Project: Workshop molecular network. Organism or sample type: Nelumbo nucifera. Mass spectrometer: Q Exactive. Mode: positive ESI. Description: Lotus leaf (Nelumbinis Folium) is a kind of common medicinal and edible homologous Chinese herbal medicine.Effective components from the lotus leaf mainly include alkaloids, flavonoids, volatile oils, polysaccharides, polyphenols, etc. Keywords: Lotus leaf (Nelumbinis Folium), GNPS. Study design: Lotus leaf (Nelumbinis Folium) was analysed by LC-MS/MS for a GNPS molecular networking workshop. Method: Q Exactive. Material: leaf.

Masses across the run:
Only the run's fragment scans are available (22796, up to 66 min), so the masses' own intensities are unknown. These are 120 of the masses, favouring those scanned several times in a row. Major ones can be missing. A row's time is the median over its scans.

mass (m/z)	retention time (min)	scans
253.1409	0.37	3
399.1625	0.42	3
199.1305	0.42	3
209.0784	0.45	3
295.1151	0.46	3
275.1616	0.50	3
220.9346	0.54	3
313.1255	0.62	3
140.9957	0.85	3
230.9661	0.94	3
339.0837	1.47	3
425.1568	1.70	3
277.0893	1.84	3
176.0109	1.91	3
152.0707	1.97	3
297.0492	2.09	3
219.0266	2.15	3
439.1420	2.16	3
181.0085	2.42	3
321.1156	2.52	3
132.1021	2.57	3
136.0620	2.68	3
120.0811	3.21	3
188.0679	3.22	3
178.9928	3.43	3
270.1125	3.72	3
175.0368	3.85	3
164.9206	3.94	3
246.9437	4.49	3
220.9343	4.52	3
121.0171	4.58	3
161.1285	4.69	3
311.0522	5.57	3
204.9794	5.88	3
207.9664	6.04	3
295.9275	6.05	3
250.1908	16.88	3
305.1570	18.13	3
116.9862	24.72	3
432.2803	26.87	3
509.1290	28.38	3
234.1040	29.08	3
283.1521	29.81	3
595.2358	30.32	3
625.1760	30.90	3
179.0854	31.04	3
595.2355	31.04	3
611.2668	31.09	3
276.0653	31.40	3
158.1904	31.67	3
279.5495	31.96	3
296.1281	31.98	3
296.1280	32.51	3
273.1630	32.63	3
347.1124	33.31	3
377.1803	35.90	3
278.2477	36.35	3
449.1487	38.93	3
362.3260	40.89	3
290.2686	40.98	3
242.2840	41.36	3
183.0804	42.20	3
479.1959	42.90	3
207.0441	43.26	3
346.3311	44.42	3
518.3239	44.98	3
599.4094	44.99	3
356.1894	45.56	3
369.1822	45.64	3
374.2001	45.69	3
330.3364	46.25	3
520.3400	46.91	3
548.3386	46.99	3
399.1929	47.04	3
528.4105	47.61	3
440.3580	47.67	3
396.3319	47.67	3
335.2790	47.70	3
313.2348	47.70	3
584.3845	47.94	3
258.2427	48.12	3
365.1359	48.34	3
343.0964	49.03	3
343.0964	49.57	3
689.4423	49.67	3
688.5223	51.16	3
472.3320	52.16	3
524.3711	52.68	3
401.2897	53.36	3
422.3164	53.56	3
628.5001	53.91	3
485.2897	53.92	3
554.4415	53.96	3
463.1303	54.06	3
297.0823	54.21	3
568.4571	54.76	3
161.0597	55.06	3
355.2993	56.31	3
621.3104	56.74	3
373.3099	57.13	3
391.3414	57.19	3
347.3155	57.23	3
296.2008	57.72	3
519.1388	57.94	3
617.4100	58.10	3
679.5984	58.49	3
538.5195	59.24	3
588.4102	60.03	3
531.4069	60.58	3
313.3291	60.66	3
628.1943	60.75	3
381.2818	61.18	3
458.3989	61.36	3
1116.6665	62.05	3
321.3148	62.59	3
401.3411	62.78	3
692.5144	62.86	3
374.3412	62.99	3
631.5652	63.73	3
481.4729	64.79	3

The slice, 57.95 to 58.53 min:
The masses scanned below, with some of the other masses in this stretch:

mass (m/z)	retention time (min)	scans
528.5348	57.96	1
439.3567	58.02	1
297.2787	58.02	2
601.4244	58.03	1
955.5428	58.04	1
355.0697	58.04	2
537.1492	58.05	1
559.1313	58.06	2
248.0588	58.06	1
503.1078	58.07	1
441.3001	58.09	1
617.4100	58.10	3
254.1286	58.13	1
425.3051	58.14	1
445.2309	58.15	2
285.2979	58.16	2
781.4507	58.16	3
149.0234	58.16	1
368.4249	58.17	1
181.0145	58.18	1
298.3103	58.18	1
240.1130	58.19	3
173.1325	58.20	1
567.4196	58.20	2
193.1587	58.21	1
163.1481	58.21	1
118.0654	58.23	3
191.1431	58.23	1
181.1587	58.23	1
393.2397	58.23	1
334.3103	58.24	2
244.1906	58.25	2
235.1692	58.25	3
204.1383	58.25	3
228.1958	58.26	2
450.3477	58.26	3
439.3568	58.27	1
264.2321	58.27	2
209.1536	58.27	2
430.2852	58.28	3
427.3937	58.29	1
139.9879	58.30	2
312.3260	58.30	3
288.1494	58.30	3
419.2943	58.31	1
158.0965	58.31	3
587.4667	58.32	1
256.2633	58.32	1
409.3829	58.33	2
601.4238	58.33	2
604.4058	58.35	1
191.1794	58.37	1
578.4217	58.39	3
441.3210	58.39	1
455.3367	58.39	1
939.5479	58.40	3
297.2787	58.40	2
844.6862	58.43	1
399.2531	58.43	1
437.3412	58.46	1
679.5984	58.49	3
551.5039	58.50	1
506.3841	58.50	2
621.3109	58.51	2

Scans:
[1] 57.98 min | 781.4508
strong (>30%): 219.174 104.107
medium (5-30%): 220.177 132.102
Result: Fragments with one fitting formula: 132.102 C6H14NO2+, 104.107 C5H14NO+. Commonly read as 104.107 (choline), though other structures fit. Formula: undetermined. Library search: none.

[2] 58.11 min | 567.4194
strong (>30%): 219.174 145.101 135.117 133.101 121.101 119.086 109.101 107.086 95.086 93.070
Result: C40H55O2+; most likely C40H54O2 as [M+H]+. No structure assigned.
Peaks: 93.070: C7H9+; 95.086: C7H11+; 107.086: C8H11+; 109.101: C8H13+; 119.086: C9H11+; 121.101: C9H13+; 133.101: C10H13+; 135.117: C10H15+; 145.101: C11H13+; 219.174: C15H23O+

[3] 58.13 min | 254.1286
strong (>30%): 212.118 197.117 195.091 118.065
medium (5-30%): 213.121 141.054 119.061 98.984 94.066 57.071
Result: C15H16N3O+; most likely C15H15N3O as [M+H]+. No structure assigned. Likely class: Benzene and substituted derivatives.
Structure candidates for C15H15N3O [M+H]+, most likely first: N-(N,N'-diphenylcarbamimidoyl)acetamide, CC(=O)NC(=Nc1ccccc1)Nc1ccccc1 (14%); CC(=O)N(C(N)=Nc1ccccc1)c1ccccc1 (in silico) (4%); not listed (82%)
Peaks: 57.071: C4H9+ loss of C11H7N3O; 94.066: C6H8N+ loss of C9H8N2O; 118.065: C8H8N+ loss of C7H8N2O; 119.061: C7H7N2+ loss of C8H9NO; 195.091: C13H11N2+ loss of C2H5NO; 212.118: C13H14N3+ loss of C2H2O

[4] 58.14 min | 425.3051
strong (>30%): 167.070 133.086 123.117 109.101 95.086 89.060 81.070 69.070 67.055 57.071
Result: C28H41O3+; most likely C28H40O3 as [M+H]+. No structure assigned.
Structure candidates for C28H40O3 [M+H]+, most likely first: COC1=CC(=O)C(C)=C(CC=C(C)CCC=C(C)CCC=C(C)CCC=C(C)C)C1=O (45%); COC1=CC(=O)C(CC=C(C)CCC=C(C)CCC=C(C)CCC=C(C)C)=C(C)C1=O (in silico) (3%); not listed (52%)
Peaks: 57.071: C4H9+; 67.055: C5H7+; 69.070: C5H9+; 81.070: C6H9+; 95.086: C7H11+; 109.101: C8H13+; 123.117: C9H15+; 167.070: C9H11O3+

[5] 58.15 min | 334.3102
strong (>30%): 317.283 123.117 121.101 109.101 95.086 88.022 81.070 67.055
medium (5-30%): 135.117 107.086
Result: Composition C22H40NO+; not identified further. Likely class: Fatty Acyls.
Peaks: 67.055: C5H7+; 81.070: C6H9+; 95.086: C7H11+; 107.086: C8H11+; 109.101: C8H13+; 121.101: C9H13+; 123.117: C9H15+; 135.117: C10H15+ loss of C12H25NO; 317.283: C22H37O+ loss of NH3

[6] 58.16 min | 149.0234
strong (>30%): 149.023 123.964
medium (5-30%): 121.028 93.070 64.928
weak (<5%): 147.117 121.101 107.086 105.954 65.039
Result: Best ion formula, uncertain: C8H5O3+.

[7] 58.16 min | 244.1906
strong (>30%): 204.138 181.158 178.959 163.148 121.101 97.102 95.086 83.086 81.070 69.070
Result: Composition C13H26NO3+; not identified further. Likely class: Fatty Acyls.
Peaks: 69.070: C5H9+ loss of C8H17NO3; 81.070: C6H9+ loss of C7H17NO3; 83.086: C6H11+ loss of C7H15NO3; 95.086: C7H11+ loss of C6H15NO3; 97.102: C7H13+ loss of C6H13NO3; 121.101: C9H13+; 163.148: C12H19+; 181.158: C12H21O+ loss of CH5NO2

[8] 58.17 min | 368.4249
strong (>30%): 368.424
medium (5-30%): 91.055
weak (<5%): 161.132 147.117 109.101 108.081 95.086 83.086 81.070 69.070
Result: Best ion formula, uncertain: C25H54N+.

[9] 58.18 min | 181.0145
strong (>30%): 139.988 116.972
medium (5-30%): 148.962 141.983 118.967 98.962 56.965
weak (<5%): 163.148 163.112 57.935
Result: Reads as inorganic or metal-containing ion.

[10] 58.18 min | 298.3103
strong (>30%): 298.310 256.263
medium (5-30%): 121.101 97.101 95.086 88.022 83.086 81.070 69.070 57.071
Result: Composition C19H40NO+; not identified further.
Peaks: 57.071: C4H9+; 69.070: C5H9+; 81.070: C6H9+; 83.086: C6H11+; 95.086: C7H11+; 97.101: C7H13+; 121.101: C9H13+; 256.263: C16H34NO+ loss of C3H6; 298.310: precursor

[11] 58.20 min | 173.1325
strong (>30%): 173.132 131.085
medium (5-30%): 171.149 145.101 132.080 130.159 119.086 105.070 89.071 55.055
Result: Composition C13H17+; not identified further.
Peaks: 55.055: C4H7+ loss of C9H10; 105.070: C8H9+ loss of C5H8; 119.086: C9H11+ loss of C4H6; 131.085: C10H11+ loss of C3H6; 145.101: C11H13+ loss of C2H4; 173.132: precursor

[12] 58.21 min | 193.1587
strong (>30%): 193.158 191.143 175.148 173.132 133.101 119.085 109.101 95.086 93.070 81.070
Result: Composition C13H21O+; not identified further. Possibly formed in the source.
Peaks: 81.070: C6H9+ loss of C7H12O; 93.070: C7H9+ loss of C6H12O; 95.086: C7H11+ loss of C6H10O; 109.101: C8H13+ loss of C5H8O; 119.085: C9H11+ loss of C4H10O; 133.101: C10H13+ loss of C3H8O; 175.148: C13H19+ loss of H2O; 193.158: precursor

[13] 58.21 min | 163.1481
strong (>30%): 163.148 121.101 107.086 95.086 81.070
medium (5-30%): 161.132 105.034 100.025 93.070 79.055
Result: Composition C12H19+; not identified further.
Peaks: 79.055: C6H7+ loss of C6H12; 81.070: C6H9+ loss of C6H10; 93.070: C7H9+ loss of C5H10; 95.086: C7H11+ loss of C5H8; 107.086: C8H11+ loss of C4H8; 121.101: C9H13+ loss of C3H6; 163.148: precursor

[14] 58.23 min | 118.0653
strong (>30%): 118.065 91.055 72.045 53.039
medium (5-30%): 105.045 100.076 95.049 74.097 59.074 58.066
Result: Composition C8H8N+; not identified further.

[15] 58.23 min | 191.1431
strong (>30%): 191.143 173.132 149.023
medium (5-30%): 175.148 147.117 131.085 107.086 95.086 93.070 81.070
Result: Composition C13H19O+; not identified further.
Peaks: 81.070: C6H9+ loss of C7H10O; 93.070: C7H9+ loss of C6H10O; 95.086: C7H11+ loss of C6H8O; 107.086: C8H11+ loss of C5H8O; 131.085: C10H11+ loss of C3H8O; 147.117: C11H15+ loss of C2H4O; 173.132: C13H17+ loss of H2O; 191.143: precursor

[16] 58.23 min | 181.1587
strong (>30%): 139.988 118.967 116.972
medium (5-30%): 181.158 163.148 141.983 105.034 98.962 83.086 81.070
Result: Composition C12H21O+; not identified further. This ion alone may not settle the call. Some main peaks are unassigned, so the spectrum may be mixed.

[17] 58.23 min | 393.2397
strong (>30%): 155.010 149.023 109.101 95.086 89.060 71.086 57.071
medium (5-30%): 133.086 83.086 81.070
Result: Best ion formula, uncertain: C19H38O6P+. The call may need more than this one scan.
Structure candidates for C19H37O6P [M+H]+, most likely first: CPA(16:0/0:0), CCCCCCCCCCCCCCCC(=O)OCC1COP(=O)(O)O1 (34%); not listed (66%)
Peaks: 57.071: C4H9+; 71.086: C5H11+; 81.070: C6H9+; 83.086: C6H11+; 89.060: C4H9O2+; 95.086: C7H11+; 109.101: C8H13+; 133.086: C6H13O3+; 149.023: C8H5O3+; 155.010: C3H8O5P+

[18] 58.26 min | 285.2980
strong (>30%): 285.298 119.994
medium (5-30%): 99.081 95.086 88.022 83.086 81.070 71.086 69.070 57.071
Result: Fragments with one fitting formula: 83.086 C6H11+, 81.070 C6H9+, 71.086 C5H11+. Formula: undetermined. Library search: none.

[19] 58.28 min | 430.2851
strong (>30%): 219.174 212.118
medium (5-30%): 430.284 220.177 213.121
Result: Best ion formula, uncertain: C28H36N3O+.
Structure candidates for C28H35N3O [M+H]+, most likely first: CC(C)(C)c1cc(CNC(=Nc2ccccc2)Nc2ccccc2)cc(C(C)(C)C)c1O (in silico) (13%); not listed (87%)
Peaks: 212.118: C13H14N3+; 219.174: C15H23O+; 430.284: precursor

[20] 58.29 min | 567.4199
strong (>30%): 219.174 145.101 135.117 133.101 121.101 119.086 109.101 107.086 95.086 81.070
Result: C40H55O2+; most likely C40H54O2 as [M+H]+. No structure assigned. Likely class: Prenol lipids.
Peaks: 81.070: C6H9+; 95.086: C7H11+; 107.086: C8H11+; 109.101: C8H13+; 119.086: C9H11+; 121.101: C9H13+; 133.101: C10H13+; 135.117: C10H15+; 145.101: C11H13+; 219.174: C15H23O+

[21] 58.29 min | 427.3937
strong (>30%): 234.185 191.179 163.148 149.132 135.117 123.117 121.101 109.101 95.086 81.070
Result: C30H51O+; most likely C30H50O as [M+H]+. No structure assigned.
Structure candidates for C30H50O [M+H]+, most likely first: Friedelin, CC1C(=O)CCC2C1(C)CCC1C2(C)CCC2(C)C3CC(C)(C)CCC3(C)CCC12C (48%); Germanicol, CC1(C)C=C2C3CCC4C5(C)CCC(O)C(C)(C)C5CCC4(C)C3(C)CCC2(C)CC1 (8%); CC1C(=O)CCC2C1(C)CCC1(C)C3(C)CCC4(C)CCC(C)(C)CC4C3CCC21C (5%); CC1CC(C)(C)CC2C1CCC1(C)C3CCC4(C)C(C)C(=O)CCC4C3(C)CCC21C (3%); not listed (36%)
Peaks: 81.070: C6H9+; 95.086: C7H11+; 109.101: C8H13+; 121.101: C9H13+; 123.117: C9H15+; 135.117: C10H15+; 149.132: C11H17+; 163.148: C12H19+; 191.179: C14H23+

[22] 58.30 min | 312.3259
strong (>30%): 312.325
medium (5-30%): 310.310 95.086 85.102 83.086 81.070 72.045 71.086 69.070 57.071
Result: C20H42NO+; most likely C20H41NO as [M+H]+. No structure assigned.
Peaks: 57.071: C4H9+; 69.070: C5H9+; 71.086: C5H11+; 72.045: C3H6NO+; 81.070: C6H9+; 83.086: C6H11+; 85.102: C6H13+; 95.086: C7H11+; 312.325: precursor

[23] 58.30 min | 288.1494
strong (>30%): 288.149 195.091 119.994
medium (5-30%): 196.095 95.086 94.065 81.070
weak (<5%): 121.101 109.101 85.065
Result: [M+H]+ of C19H17N3; a weak lead is Triphenylguanidine, c1ccc(N=C(Nc2ccccc2)Nc2ccccc2)cc1 or something close to it.
Structure candidates for C19H17N3 [M+H]+, most likely first: Triphenylguanidine, c1ccc(N=C(Nc2ccccc2)Nc2ccccc2)cc1 (45%); C.I. Basic Red 9, N=C1C=CC(=C(c2ccc(N)cc2)c2ccc(N)cc2)C=C1 (3%); not listed (52%)
Peaks: 81.070: C6H9+; 94.065: C6H8N+ loss of C13H10N2; 95.086: C7H11+ loss of C12H7N3; 121.101: C9H13+ loss of C10H5N3; 195.091: C13H11N2+ loss of C6H7N; 288.149: precursor

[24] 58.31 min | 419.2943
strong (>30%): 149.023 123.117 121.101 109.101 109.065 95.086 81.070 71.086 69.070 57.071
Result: Fragments with one fitting formula: 149.023 C8H5O3+, 123.117 C9H15+, 121.101 C9H13+, 109.101 C8H13+, 109.065 C7H9O+, 95.086 C7H11+, 81.070 C6H9+. Commonly read as 149.023 (phthalate), though other structures fit. Formula: undetermined. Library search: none.

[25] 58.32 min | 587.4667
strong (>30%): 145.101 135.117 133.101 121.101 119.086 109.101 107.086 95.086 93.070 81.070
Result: Composition C37H63O5+; not identified further. Likely class: Glycerolipids.
Peaks: 81.070: C6H9+; 93.070: C7H9+; 95.086: C7H11+; 107.086: C8H11+; 109.101: C8H13+; 119.086: C9H11+; 121.101: C9H13+; 133.101: C10H13+; 135.117: C10H15+; 145.101: C11H13+

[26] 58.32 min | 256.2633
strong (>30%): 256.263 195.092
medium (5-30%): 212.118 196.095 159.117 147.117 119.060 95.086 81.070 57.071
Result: Composition C16H34NO+; not identified further.

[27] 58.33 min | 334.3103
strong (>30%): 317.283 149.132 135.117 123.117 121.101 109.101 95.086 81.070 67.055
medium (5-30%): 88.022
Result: Composition C22H40NO+; not identified further.
Peaks: 67.055: C5H7+; 81.070: C6H9+; 95.086: C7H11+; 109.101: C8H13+; 121.101: C9H13+; 123.117: C9H15+; 135.117: C10H15+ loss of C12H25NO; 149.132: C11H17+ loss of C11H23NO

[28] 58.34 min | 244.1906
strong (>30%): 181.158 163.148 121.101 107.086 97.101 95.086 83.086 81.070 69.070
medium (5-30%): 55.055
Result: Composition C13H26NO3+; not identified further. Likely class: Fatty Acyls.
Peaks: 55.055: C4H7+ loss of C9H19NO3; 69.070: C5H9+ loss of C8H17NO3; 81.070: C6H9+ loss of C7H17NO3; 83.086: C6H11+ loss of C7H15NO3; 95.086: C7H11+ loss of C6H15NO3; 97.101: C7H13+ loss of C6H13NO3; 107.086: C8H11+; 121.101: C9H13+; 163.148: C12H19+; 181.158: C12H21O+ loss of CH5NO2

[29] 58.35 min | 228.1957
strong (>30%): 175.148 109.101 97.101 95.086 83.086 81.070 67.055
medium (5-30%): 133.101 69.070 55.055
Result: Composition C13H26NO2+; not identified further. Likely class: Fatty Acyls.
Peaks: 55.055: C4H7+ loss of C9H19NO2; 67.055: C5H7+ loss of C8H19NO2; 69.070: C5H9+ loss of C8H17NO2; 81.070: C6H9+ loss of C7H17NO2; 83.086: C6H11+ loss of C7H15NO2; 95.086: C7H11+ loss of C6H15NO2; 97.101: C7H13+ loss of C6H13NO2; 109.101: C8H13+ loss of C5H13NO2; 133.101: C10H13+; 175.148: C13H19+ loss of 2 H2O + NH3

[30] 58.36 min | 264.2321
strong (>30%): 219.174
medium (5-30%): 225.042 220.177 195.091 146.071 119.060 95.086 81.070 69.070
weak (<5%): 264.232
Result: Best ion formula, uncertain: C17H30NO+. Likely class: Benzene and substituted derivatives.
Peaks: 69.070: C5H9+ loss of C12H21NO; 81.070: C6H9+ loss of C11H21NO; 95.086: C7H11+ loss of C10H19NO; 219.174: C15H23O+ loss of C2H7N; 264.232: precursor

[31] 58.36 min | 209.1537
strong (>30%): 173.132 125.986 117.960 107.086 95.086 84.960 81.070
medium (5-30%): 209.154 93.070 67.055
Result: Composition C13H21O2+; not identified further.
Peaks: 67.055: C5H7+ loss of C8H14O2; 81.070: C6H9+ loss of C7H12O2; 93.070: C7H9+ loss of C6H12O2; 95.086: C7H11+ loss of C6H10O2; 107.086: C8H11+ loss of C5H10O2; 173.132: C13H17+ loss of 2 H2O; 209.154: precursor

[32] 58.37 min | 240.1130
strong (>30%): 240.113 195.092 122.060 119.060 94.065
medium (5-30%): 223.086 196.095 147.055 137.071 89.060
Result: C14H14N3O+; most likely C14H13N3O as [M+H]+. No structure assigned.
Peaks: 94.065: C6H8N+ loss of C8H6N2O; 119.060: C7H7N2+ loss of C7H7NO; 122.060: C7H8NO+ loss of C7H6N2; 137.071: C7H9N2O+ loss of C7H5N; 147.055: C8H7N2O+ loss of C6H7N; 195.092: C13H11N2+ loss of CH3NO; 223.086: C14H11N2O+ loss of NH3; 240.113: precursor

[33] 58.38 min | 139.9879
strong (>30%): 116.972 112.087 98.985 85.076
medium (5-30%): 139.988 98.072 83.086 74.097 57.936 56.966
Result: Formula: undetermined. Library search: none.

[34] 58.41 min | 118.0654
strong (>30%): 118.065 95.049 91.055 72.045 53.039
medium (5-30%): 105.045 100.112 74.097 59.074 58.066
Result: Composition C8H8N+; not identified further.

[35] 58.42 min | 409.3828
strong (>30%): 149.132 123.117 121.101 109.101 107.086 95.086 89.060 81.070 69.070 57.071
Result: Appears at about the same time as scan 21, and the two masses fit one molecule, C30H50O, as [M+H]+ there and [M+H-H2O]+ here. The ion is then C30H49+.
Peaks: 57.071: C4H9+; 69.070: C5H9+; 81.070: C6H9+; 95.086: C7H11+; 107.086: C8H11+; 109.101: C8H13+; 121.101: C9H13+; 123.117: C9H15+; 149.132: C11H17+

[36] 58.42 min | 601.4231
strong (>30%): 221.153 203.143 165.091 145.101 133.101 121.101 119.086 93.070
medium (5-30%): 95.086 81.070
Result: Composition C40H57O4+; not identified further. Likely class: Prenol lipids.
Peaks: 81.070: C6H9+; 93.070: C7H9+; 95.086: C7H11+; 119.086: C9H11+; 121.101: C9H13+; 133.101: C10H13+; 145.101: C11H13+; 165.091: C10H13O2+; 203.143: C14H19O+; 221.153: C14H21O2+

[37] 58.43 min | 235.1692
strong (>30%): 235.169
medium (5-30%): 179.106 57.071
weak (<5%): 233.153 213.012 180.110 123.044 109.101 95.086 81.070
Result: [M+H]+ of C15H22O2; a weak lead is 3,5-Ditert-butyl-4-hydroxybenzaldehyde, CC(C)(C)c1cc(C=O)cc(C(C)(C)C)c1O or something close to it.
Structure candidates for C15H22O2 [M+H]+, most likely first: 3,5-Ditert-butyl-4-hydroxybenzaldehyde, CC(C)(C)c1cc(C=O)cc(C(C)(C)C)c1O (43%); 3,5-Di-tert-butylsalicylaldehyde, CC(C)(C)c1cc(C=O)c(O)c(C(C)(C)C)c1 (6%); not listed (51%)
Peaks: 57.071: C4H9+ loss of C11H14O2; 81.070: C6H9+ loss of C9H14O2; 95.086: C7H11+ loss of C8H12O2; 109.101: C8H13+ loss of C7H10O2; 123.044: C7H7O2+ loss of C8H16; 179.106: C11H15O2+ loss of C4H8; 235.169: precursor

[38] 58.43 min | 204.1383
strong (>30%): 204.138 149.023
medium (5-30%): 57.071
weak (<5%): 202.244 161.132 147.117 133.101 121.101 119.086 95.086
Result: Best ion formula, uncertain: C13H18NO+.

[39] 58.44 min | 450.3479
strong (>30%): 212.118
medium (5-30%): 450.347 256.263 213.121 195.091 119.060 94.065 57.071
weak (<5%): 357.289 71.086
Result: C29H44N3O+; most likely C29H43N3O as [M+H]+. No structure assigned.
Structure candidates for C29H43N3O [M+H]+, most likely first: CCCCCCCCCCCCCCCC(=O)NC(=Nc1ccccc1)Nc1ccccc1 (in silico) (22%); not listed (78%)
Peaks: 57.071: C4H9+; 71.086: C5H11+; 94.065: C6H8N+; 119.060: C7H7N2+; 195.091: C13H11N2+; 212.118: C13H14N3+; 256.263: C16H34NO+ loss of C13H10N2; 450.347: precursor

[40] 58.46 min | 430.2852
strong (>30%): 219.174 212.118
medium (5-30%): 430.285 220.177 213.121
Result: Best ion formula, uncertain: C28H36N3O+.
Structure candidates for C28H35N3O [M+H]+, most likely first: CC(C)(C)c1cc(CNC(=Nc2ccccc2)Nc2ccccc2)cc(C(C)(C)C)c1O (in silico) (13%); not listed (87%)
Peaks: 212.118: C13H14N3+; 219.174: C15H23O+; 430.285: precursor

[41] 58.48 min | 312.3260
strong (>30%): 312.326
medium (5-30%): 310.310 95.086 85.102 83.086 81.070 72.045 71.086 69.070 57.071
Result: C20H42NO+; most likely C20H41NO as [M+H]+. No structure assigned.
Peaks: 57.071: C4H9+; 69.070: C5H9+; 71.086: C5H11+; 72.045: C3H6NO+; 81.070: C6H9+; 83.086: C6H11+; 85.102: C6H13+; 95.086: C7H11+; 312.326: precursor

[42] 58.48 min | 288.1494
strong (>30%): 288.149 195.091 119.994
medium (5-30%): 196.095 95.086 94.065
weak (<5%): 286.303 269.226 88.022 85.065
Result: [M+H]+ of C19H17N3; a weak lead is Triphenylguanidine, c1ccc(N=C(Nc2ccccc2)Nc2ccccc2)cc1 or something close to it. Likely class: Benzene and substituted derivatives.
Structure candidates for C19H17N3 [M+H]+, most likely first: Triphenylguanidine, c1ccc(N=C(Nc2ccccc2)Nc2ccccc2)cc1 (45%); C.I. Basic Red 9, N=C1C=CC(=C(c2ccc(N)cc2)c2ccc(N)cc2)C=C1 (3%); not listed (52%)
Peaks: 94.065: C6H8N+ loss of C13H10N2; 95.086: C7H11+ loss of C12H7N3; 195.091: C13H11N2+ loss of C6H7N; 288.149: precursor

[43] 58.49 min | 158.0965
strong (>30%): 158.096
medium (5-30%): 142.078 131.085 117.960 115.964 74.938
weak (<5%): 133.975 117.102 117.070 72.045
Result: Best ion formula, uncertain: C11H12N+. The call may need more than this one scan.

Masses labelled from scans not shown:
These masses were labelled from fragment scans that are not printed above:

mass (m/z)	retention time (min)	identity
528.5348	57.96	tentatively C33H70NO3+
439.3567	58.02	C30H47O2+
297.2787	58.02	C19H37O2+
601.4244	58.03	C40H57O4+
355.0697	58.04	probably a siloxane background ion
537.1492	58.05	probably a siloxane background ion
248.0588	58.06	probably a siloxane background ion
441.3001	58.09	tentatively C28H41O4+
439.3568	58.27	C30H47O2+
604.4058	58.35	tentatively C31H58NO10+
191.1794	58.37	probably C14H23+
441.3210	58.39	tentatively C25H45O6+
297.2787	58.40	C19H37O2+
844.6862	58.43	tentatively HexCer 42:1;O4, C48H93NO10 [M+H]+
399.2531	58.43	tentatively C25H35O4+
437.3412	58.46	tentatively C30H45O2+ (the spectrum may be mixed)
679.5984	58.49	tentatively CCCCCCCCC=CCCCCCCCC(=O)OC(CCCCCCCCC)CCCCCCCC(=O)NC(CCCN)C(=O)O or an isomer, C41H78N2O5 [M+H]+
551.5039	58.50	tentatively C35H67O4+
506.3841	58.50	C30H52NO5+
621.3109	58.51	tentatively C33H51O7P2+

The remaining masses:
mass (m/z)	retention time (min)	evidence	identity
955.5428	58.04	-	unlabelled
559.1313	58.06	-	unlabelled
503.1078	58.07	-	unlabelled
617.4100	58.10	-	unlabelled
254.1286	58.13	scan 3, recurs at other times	probably C15H15N3O [M+H]+ (perhaps background, or a peak's tail)
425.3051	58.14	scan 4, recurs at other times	probably C28H40O3 [M+H]+ (perhaps background, or a peak's tail)
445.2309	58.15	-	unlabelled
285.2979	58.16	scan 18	unlabelled
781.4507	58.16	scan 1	unlabelled
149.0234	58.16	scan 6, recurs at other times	tentatively C8H5O3+ (perhaps background, or a peak's tail)
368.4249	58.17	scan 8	tentatively C25H54N+
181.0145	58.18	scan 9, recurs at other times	probably an inorganic or metal-containing ion (perhaps background, or a peak's tail)
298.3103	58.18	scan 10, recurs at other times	C19H40NO+ (perhaps background, or a peak's tail)
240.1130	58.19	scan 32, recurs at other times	probably C14H13N3O [M+H]+ (perhaps background, or a peak's tail)
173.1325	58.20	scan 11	C13H17+
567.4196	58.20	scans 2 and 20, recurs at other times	probably C40H54O2 [M+H]+ (perhaps background, or a peak's tail)
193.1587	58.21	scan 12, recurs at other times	C13H21O+ (perhaps background, or a peak's tail)
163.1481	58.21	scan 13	C12H19+
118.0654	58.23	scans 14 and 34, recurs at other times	probably C8H8N+ (perhaps background, or a peak's tail)
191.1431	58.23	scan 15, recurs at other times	C13H19O+ (perhaps background, or a peak's tail)
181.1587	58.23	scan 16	probably C12H21O+ (the spectrum may be mixed)
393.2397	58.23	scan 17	tentatively C19H38O6P+
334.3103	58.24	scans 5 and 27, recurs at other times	C22H40NO+ (perhaps background, or a peak's tail)
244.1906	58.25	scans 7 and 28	C13H26NO3+
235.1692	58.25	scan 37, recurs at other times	tentatively 3,5-Ditert-butyl-4-hydroxybenzaldehyde or an isomer, C15H22O2 [M+H]+, usually a lab contaminant (perhaps background, or a peak's tail)
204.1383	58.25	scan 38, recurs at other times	tentatively C13H18NO+ (perhaps background, or a peak's tail)
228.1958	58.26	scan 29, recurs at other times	C13H26NO2+ (perhaps background, or a peak's tail)
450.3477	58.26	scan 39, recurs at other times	probably C29H43N3O [M+H]+ (perhaps background, or a peak's tail)
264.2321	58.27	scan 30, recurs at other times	tentatively C17H30NO+ (perhaps background, or a peak's tail)
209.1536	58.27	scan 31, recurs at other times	C13H21O2+ (perhaps background, or a peak's tail)
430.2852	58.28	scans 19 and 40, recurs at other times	tentatively C28H36N3O+ (perhaps background, or a peak's tail)
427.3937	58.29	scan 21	probably C30H50O [M+H]+
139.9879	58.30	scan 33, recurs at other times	unlabelled (perhaps background, or a peak's tail)
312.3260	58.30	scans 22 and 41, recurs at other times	probably C20H41NO [M+H]+ (perhaps background, or a peak's tail)
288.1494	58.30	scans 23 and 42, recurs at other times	tentatively Triphenylguanidine or an isomer, C19H17N3 [M+H]+, usually a lab contaminant (perhaps background, or a peak's tail)
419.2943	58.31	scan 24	unlabelled
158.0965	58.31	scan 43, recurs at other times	tentatively C11H12N+ (perhaps background, or a peak's tail)
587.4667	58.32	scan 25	C37H63O5+
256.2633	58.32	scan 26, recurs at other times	probably C16H34NO+ (perhaps background, or a peak's tail)
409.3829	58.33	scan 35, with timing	probably [M+H-H2O]+ of the molecule that gives 427.3937 (C30H50O)
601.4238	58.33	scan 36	C40H57O4+
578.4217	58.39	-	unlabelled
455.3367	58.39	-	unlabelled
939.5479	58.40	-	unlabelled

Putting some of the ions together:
- At 58.29 min, 2 masses probably come from one molecule, C30H50O: 427.3937 [M+H]+ and 409.3829 [M+H-H2O]+.